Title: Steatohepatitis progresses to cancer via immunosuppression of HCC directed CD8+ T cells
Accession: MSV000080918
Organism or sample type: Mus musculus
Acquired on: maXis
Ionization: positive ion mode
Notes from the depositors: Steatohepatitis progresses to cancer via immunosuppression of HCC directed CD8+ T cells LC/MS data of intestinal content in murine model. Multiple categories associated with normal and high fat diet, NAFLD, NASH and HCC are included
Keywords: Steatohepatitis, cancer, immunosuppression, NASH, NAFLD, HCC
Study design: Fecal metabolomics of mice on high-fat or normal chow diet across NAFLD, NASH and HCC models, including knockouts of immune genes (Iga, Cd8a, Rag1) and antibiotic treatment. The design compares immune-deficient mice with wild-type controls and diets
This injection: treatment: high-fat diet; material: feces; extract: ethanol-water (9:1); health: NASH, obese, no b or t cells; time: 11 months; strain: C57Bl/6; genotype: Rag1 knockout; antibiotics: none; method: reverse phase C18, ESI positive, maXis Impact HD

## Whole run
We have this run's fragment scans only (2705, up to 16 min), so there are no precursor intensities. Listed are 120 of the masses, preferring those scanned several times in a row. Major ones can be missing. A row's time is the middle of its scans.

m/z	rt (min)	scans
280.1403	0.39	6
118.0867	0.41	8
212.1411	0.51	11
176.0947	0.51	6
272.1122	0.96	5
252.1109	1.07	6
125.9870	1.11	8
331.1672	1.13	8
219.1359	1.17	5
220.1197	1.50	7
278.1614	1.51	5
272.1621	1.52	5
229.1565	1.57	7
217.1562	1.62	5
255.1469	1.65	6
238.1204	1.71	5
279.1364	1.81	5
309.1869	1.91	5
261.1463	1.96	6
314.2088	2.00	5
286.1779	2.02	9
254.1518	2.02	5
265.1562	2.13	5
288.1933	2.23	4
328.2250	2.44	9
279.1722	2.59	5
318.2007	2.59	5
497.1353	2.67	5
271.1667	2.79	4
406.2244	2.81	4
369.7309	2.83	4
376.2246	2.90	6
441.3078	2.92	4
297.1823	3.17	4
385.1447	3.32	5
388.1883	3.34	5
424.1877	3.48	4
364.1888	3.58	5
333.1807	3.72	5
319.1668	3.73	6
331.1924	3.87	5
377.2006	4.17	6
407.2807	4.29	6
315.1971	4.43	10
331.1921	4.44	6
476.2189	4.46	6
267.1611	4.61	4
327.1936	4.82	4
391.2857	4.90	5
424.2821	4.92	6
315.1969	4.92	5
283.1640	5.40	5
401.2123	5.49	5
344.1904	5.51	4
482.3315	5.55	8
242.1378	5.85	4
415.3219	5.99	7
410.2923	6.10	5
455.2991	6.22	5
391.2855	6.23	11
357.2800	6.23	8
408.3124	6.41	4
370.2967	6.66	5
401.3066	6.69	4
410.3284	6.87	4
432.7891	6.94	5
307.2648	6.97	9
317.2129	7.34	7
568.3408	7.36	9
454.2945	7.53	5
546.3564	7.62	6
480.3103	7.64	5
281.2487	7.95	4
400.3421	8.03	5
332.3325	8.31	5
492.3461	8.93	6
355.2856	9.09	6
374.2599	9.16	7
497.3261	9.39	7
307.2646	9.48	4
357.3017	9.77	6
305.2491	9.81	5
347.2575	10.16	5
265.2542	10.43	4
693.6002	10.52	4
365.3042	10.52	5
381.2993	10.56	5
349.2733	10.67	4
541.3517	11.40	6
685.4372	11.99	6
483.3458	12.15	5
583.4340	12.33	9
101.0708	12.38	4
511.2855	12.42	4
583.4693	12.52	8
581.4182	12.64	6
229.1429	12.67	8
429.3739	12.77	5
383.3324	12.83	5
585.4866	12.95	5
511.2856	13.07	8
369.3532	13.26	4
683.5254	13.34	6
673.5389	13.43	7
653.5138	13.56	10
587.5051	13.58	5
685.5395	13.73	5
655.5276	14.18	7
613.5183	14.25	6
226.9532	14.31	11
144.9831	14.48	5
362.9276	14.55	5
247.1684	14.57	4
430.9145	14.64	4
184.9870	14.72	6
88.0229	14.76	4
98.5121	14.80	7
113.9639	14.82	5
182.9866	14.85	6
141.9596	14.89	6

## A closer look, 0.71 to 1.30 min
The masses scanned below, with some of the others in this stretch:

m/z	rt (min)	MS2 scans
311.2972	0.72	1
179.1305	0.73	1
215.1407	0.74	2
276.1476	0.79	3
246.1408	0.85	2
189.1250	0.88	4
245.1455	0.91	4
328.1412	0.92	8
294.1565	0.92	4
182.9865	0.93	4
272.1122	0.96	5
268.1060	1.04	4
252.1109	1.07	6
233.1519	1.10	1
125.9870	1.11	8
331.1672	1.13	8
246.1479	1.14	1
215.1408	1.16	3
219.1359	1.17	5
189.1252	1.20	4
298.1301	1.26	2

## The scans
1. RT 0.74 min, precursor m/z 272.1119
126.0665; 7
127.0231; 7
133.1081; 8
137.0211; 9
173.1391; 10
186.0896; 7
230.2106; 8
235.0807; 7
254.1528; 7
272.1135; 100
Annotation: Tentative composition C10H19NNaO6+. This ion alone may not settle the call.

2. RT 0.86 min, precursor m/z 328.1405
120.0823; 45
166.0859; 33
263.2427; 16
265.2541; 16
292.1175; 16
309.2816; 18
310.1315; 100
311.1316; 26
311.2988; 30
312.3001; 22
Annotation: Composition C15H22NO7+; not identified further. This scan alone may not settle the call.

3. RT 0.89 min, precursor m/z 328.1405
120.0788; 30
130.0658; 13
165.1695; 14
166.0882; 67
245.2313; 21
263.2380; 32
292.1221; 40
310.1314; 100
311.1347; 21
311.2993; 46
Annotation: Likely formula C15H21NO7 ([M+H]+, ion C15H22NO7+). This scan alone may not settle the call. Estimated probability 0.80.
Ranked candidates for C15H21NO7 [M+H]+: O=CC(NC(Cc1ccccc1)C(=O)O)C(O)C(O)C(O)CO: 0.11; none of these: 0.89
Peaks: 310.1314 = C15H20NO6+; 166.0882 = C9H12NO2+; 130.0658 = C9H8N+

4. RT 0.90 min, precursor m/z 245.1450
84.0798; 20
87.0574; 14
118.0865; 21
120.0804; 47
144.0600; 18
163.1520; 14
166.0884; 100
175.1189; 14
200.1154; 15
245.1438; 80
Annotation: Unassigned.

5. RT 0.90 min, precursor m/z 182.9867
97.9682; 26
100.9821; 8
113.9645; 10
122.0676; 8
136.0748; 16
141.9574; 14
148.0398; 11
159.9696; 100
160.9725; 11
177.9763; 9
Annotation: Likely inorganic or metal-containing ion. Estimated probability 0.80.

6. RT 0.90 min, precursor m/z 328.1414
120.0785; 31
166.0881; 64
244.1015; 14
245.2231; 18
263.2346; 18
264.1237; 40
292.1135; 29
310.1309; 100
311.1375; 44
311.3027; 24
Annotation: Tentative composition C15H22NO7+. Estimated probability 0.57.
Peaks: 311.1375 = C15H21NO6+•; 310.1309 = C15H20NO6+; 264.1237 = C14H18NO4+; 166.0881 = C9H12NO2+

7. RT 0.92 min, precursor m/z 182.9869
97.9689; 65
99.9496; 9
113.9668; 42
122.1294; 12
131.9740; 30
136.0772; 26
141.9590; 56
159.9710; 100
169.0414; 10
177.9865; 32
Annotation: Likely inorganic or metal-containing ion. Estimated probability 0.80.

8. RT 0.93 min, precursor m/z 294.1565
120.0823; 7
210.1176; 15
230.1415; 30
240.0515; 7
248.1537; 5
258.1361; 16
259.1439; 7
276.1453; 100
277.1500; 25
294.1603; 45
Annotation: Likely formula C12H23NO7 ([M+H]+, ion C12H24NO7+). Estimated probability 0.76.
Peaks: 276.1453 = C12H22NO6+; 258.1361 = C12H20NO5+; 120.0823 = C8H10N+

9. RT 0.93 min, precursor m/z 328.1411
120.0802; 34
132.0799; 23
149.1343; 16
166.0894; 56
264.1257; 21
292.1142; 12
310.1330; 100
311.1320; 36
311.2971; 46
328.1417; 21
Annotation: Composition C15H22NO7+; not identified further. This scan alone may not settle the call.

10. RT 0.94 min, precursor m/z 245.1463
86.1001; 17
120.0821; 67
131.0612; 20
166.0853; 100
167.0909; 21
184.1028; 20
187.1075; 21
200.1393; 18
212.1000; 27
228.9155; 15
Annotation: No annotation.

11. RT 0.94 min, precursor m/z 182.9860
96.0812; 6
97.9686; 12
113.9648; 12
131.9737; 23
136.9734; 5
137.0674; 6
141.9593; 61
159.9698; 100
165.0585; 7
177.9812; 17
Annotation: Likely inorganic or metal-containing ion. Estimated probability 0.80.

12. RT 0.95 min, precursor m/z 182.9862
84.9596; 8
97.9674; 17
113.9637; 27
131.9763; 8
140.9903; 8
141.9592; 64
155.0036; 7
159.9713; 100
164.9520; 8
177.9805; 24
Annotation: Likely inorganic or metal-containing ion. Estimated probability 0.80.

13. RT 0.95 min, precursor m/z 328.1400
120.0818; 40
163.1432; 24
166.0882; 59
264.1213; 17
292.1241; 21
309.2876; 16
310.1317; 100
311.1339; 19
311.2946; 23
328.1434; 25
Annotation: Tentative composition C15H22NO7+. Estimated probability 0.79.
Peaks: 328.1434 = C15H22NO7+ (precursor); 310.1317 = C15H20NO6+; 166.0882 = C9H12NO2+; 120.0818 = C8H10N+

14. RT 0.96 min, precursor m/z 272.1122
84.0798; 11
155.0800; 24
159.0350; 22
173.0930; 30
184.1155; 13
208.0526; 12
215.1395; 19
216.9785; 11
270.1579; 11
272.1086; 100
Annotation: Unassigned.

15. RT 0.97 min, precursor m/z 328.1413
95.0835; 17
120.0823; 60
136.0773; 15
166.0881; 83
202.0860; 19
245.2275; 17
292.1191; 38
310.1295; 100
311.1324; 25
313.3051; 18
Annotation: Likely formula C15H21NO7 ([M+H]+, ion C15H22NO7+). Estimated probability 0.90. Likely class: Carboxylic acids and derivatives. This scan alone may not settle the call.
Peaks: 310.1295 = C15H20NO6+; 292.1191 = C15H18NO5+; 166.0881 = C9H12NO2+; 136.0773 = C8H10NO+; 120.0823 = C8H10N+

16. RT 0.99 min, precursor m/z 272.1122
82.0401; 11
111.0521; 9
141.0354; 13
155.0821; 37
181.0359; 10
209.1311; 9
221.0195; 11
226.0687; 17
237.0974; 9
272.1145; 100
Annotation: Fragments with one fitting formula: 82.0401 C3H4N3+.

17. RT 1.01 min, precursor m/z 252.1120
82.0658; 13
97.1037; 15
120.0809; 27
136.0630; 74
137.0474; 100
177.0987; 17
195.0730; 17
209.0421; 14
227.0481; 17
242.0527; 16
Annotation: Fragments with one fitting formula: 120.0809 C8H10N+, 82.0658 C5H8N+.

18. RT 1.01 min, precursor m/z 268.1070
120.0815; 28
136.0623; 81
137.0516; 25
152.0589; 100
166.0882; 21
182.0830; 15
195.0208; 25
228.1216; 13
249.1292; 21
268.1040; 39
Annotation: Fragments with one fitting formula: 120.0815 C8H10N+.

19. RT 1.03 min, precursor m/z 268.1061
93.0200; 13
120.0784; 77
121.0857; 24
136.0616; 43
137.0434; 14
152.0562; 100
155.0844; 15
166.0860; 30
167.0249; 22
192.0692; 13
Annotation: Composition C10H14N5O4+; not identified further. This scan alone may not settle the call.

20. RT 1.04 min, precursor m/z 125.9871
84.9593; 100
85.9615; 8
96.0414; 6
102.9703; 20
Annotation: Tentative composition C3H6Cl2N+. This scan alone may not settle the call.

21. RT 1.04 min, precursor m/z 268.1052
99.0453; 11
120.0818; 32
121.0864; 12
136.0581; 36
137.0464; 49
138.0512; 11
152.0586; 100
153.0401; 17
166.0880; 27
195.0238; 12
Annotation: Likely formula C10H13N5O4 ([M+H]+, ion C10H14N5O4+). Estimated probability 0.76. Likely class: Purine nucleosides.
Ranked candidates for C10H13N5O4 [M+H]+: 5-[6-(hydroxyamino)purin-9-yl]-2-(hydroxymethyl)oxolan-3-ol, OCC1OC(n2cnc3c(NO)ncnc32)CC1O: 0.32; 2'-Deoxyguanosine, N=c1nc(O)c2ncn(C3CC(O)C(CO)O3)c2[nH]1: 0.12; Nc1nc(=O)c2ncn(C3OC(CO)CC3O)c2[nH]1: 0.04; none of these: 0.52
Peaks: 152.0586 = C7H8N2O2+•; 137.0464 = C5H5N4O+; 120.0818 = C8H10N+; 99.0453 = C5H7O2+

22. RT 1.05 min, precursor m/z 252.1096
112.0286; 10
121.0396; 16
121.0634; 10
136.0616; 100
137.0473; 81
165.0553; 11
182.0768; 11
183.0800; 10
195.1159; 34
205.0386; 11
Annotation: Likely formula C10H13N5O3 ([M+H]+, ion C10H14N5O3+). This scan alone may not settle the call. Estimated probability 0.85.
Ranked candidates for C10H13N5O3 [M+H]+: cordycepin, Nc1ncnc2c1ncn2C1OC(CO)CC1O: 0.21; Oxetanocin A, Nc1ncnc2c1ncn2C1OC(CO)C1CO: 0.04; 5-(6-aminopurin-9-yl)-4-(hydroxymethyl)oxolan-3-ol, Nc1ncnc2c1ncn2C1OCC(O)C1CO: 0.03; none of these: 0.72
Peaks: 137.0473 = C5H5N4O+; 136.0616 = C5H6N5+; 121.0634 = C6H7N3+•; 121.0396 = C6H5N2O+

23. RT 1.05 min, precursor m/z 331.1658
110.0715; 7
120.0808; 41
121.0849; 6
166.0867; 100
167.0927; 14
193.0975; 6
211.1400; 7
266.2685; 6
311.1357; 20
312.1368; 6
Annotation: Composition C18H23N2O4+; not identified further. Estimated probability 0.97.
Peaks: 193.0975 = C10H13N2O2+; 166.0867 = C9H12NO2+; 120.0808 = C8H10N+

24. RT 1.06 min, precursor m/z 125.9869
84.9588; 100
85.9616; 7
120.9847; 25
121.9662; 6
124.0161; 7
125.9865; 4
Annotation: Likely inorganic or metal-containing ion. Estimated probability 0.65.

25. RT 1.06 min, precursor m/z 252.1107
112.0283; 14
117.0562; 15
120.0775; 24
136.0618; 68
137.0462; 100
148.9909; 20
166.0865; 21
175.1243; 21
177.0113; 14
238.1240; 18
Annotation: Likely formula C10H13N5O3 ([M+H]+, ion C10H14N5O3+). This scan alone may not settle the call. Estimated probability 0.84.
Ranked candidates for C10H13N5O3 [M+H]+: cordycepin, Nc1ncnc2c1ncn2C1OC(CO)CC1O: 0.20; 5'-deoxyadenosine, CC1OC(n2cnc3c(N)ncnc32)C(O)C1O: 0.08; Deoxyadenosine, Nc1ncnc2c1ncn2C1CC(O)C(CO)O1: 0.05; Oxetanocin A, Nc1ncnc2c1ncn2C1OC(CO)C1CO: 0.05; none of these: 0.62
Peaks: 137.0462 = C5H5N4O+; 136.0618 = C5H6N5+; 120.0775 = C3H10N3O2+; 117.0562 = C5H9O3+; 112.0283 = C4H4N2O2+•

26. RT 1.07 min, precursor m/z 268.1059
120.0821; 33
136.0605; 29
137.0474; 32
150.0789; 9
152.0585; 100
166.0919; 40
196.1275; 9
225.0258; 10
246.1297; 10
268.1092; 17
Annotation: Likely formula C10H13N5O4 ([M+H]+, ion C10H14N5O4+). This scan alone may not settle the call. Estimated probability 0.81.
Ranked candidates for C10H13N5O4 [M+H]+: Nc1nc(=O)c2ncn(C3OC(CO)CC3O)c2[nH]1: 0.12; Oxetanocin G, N=c1nc(O)c2ncn(C3OC(CO)C3CO)c2[nH]1: 0.07; Nc1[nH]c(=O)nc2c1ncn2C1OC(CO)CC1O: 0.03; none of these: 0.78
Peaks: 150.0789 = C6H8N5+; 137.0474 = C5H5N4O+; 136.0605 = C4H10NO4+; 120.0821 = C8H10N+

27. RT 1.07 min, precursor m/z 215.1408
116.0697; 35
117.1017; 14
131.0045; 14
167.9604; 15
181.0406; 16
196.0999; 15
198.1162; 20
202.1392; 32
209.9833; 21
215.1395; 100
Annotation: Tentative composition C10H19N2O3+. This scan alone may not settle the call. Much of the strong signal is not assigned to this ion.

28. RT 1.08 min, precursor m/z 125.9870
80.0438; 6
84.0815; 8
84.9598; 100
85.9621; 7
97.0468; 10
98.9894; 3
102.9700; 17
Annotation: Likely inorganic or metal-containing ion. Estimated probability 0.80.

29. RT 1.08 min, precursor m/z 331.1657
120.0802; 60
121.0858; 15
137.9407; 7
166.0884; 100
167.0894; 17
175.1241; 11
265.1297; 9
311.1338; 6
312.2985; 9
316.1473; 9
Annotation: Composition C18H23N2O4+; not identified further. Much of the strong signal is not assigned to this ion.

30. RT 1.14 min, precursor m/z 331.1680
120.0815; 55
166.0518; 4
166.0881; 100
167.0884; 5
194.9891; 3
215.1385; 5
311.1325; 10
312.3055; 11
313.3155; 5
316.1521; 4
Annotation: Composition C18H23N2O4+; not identified further. Estimated probability 1.00. Likely class: Carboxylic acids and derivatives.
Peaks: 166.0881 = C9H12NO2+; 166.0518 = C8H8NO3+; 120.0815 = C8H10N+

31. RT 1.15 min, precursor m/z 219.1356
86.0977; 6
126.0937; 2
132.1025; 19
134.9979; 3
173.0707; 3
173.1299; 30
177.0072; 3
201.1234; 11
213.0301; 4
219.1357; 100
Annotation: Tentative composition C9H19N2O4+. Estimated probability 0.87. Likely class: Carboxylic acids and derivatives.
Ranked candidates for C9H18N2O4 [M+H]+: Serylleucine, CC(C)CC(NC(=O)C(N)CO)C(=O)O: 0.22; CC(C)CC(NC(=O)C(O)CN)C(=O)O: 0.05; none of these: 0.73
Peaks: 219.1357 = C9H19N2O4+ (precursor); 201.1234 = C9H17N2O3+; 173.1299 = C8H17N2O2+; 132.1025 = C6H14NO2+; 86.0977 = C5H12N+

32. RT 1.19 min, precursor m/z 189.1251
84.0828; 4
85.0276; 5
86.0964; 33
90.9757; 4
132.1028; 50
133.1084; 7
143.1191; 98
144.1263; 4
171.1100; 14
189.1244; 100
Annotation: Likely formula C8H16N2O3 ([M+H]+, ion C8H17N2O3+). Estimated probability 0.97. Likely class: Carboxylic acids and derivatives.
Ranked candidates for C8H16N2O3 [M+H]+: Gly-Ile, CCC(C)C(NC(=O)CN)C(=O)O: 0.17; none of these: 0.83
Peaks: 189.1244 = C8H17N2O3+ (precursor); 143.1191 = C7H15N2O+; 132.1028 = C6H14NO2+; 86.0964 = C5H12N+

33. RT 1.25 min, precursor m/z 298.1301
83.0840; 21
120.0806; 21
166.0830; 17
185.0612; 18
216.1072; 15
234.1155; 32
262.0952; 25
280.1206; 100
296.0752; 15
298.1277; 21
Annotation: Composition C14H20NO6+; not identified further. This scan alone may not settle the call.

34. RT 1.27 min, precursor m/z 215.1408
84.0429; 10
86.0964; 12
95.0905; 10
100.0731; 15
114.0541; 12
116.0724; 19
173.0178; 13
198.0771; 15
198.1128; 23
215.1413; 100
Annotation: Composition C10H19N2O3+; not identified further. This scan alone may not settle the call.

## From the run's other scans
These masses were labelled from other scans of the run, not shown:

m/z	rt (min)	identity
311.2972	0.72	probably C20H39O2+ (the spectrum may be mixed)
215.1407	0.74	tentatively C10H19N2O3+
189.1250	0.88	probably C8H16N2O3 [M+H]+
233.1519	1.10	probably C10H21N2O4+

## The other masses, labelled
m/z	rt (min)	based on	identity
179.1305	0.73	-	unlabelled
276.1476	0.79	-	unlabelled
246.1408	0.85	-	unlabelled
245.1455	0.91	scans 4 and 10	unlabelled
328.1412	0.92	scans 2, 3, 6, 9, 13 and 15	probably C15H21NO7 [M+H]+
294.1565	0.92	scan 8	probably C12H23NO7 [M+H]+
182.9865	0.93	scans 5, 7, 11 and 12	probably an inorganic or metal-containing ion
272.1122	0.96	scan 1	tentatively C10H19NNaO6+
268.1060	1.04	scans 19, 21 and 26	probably C10H13N5O4 [M+H]+
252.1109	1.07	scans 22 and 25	probably C10H13N5O3 [M+H]+
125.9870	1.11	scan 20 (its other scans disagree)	tentatively C3H6Cl2N+
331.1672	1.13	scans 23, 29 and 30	C18H23N2O4+
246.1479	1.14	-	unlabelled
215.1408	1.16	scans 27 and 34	tentatively C10H19N2O3+ (the spectrum may be mixed)
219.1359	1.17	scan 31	tentatively C9H19N2O4+
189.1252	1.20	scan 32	probably C8H16N2O3 [M+H]+
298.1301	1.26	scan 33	probably C14H20NO6+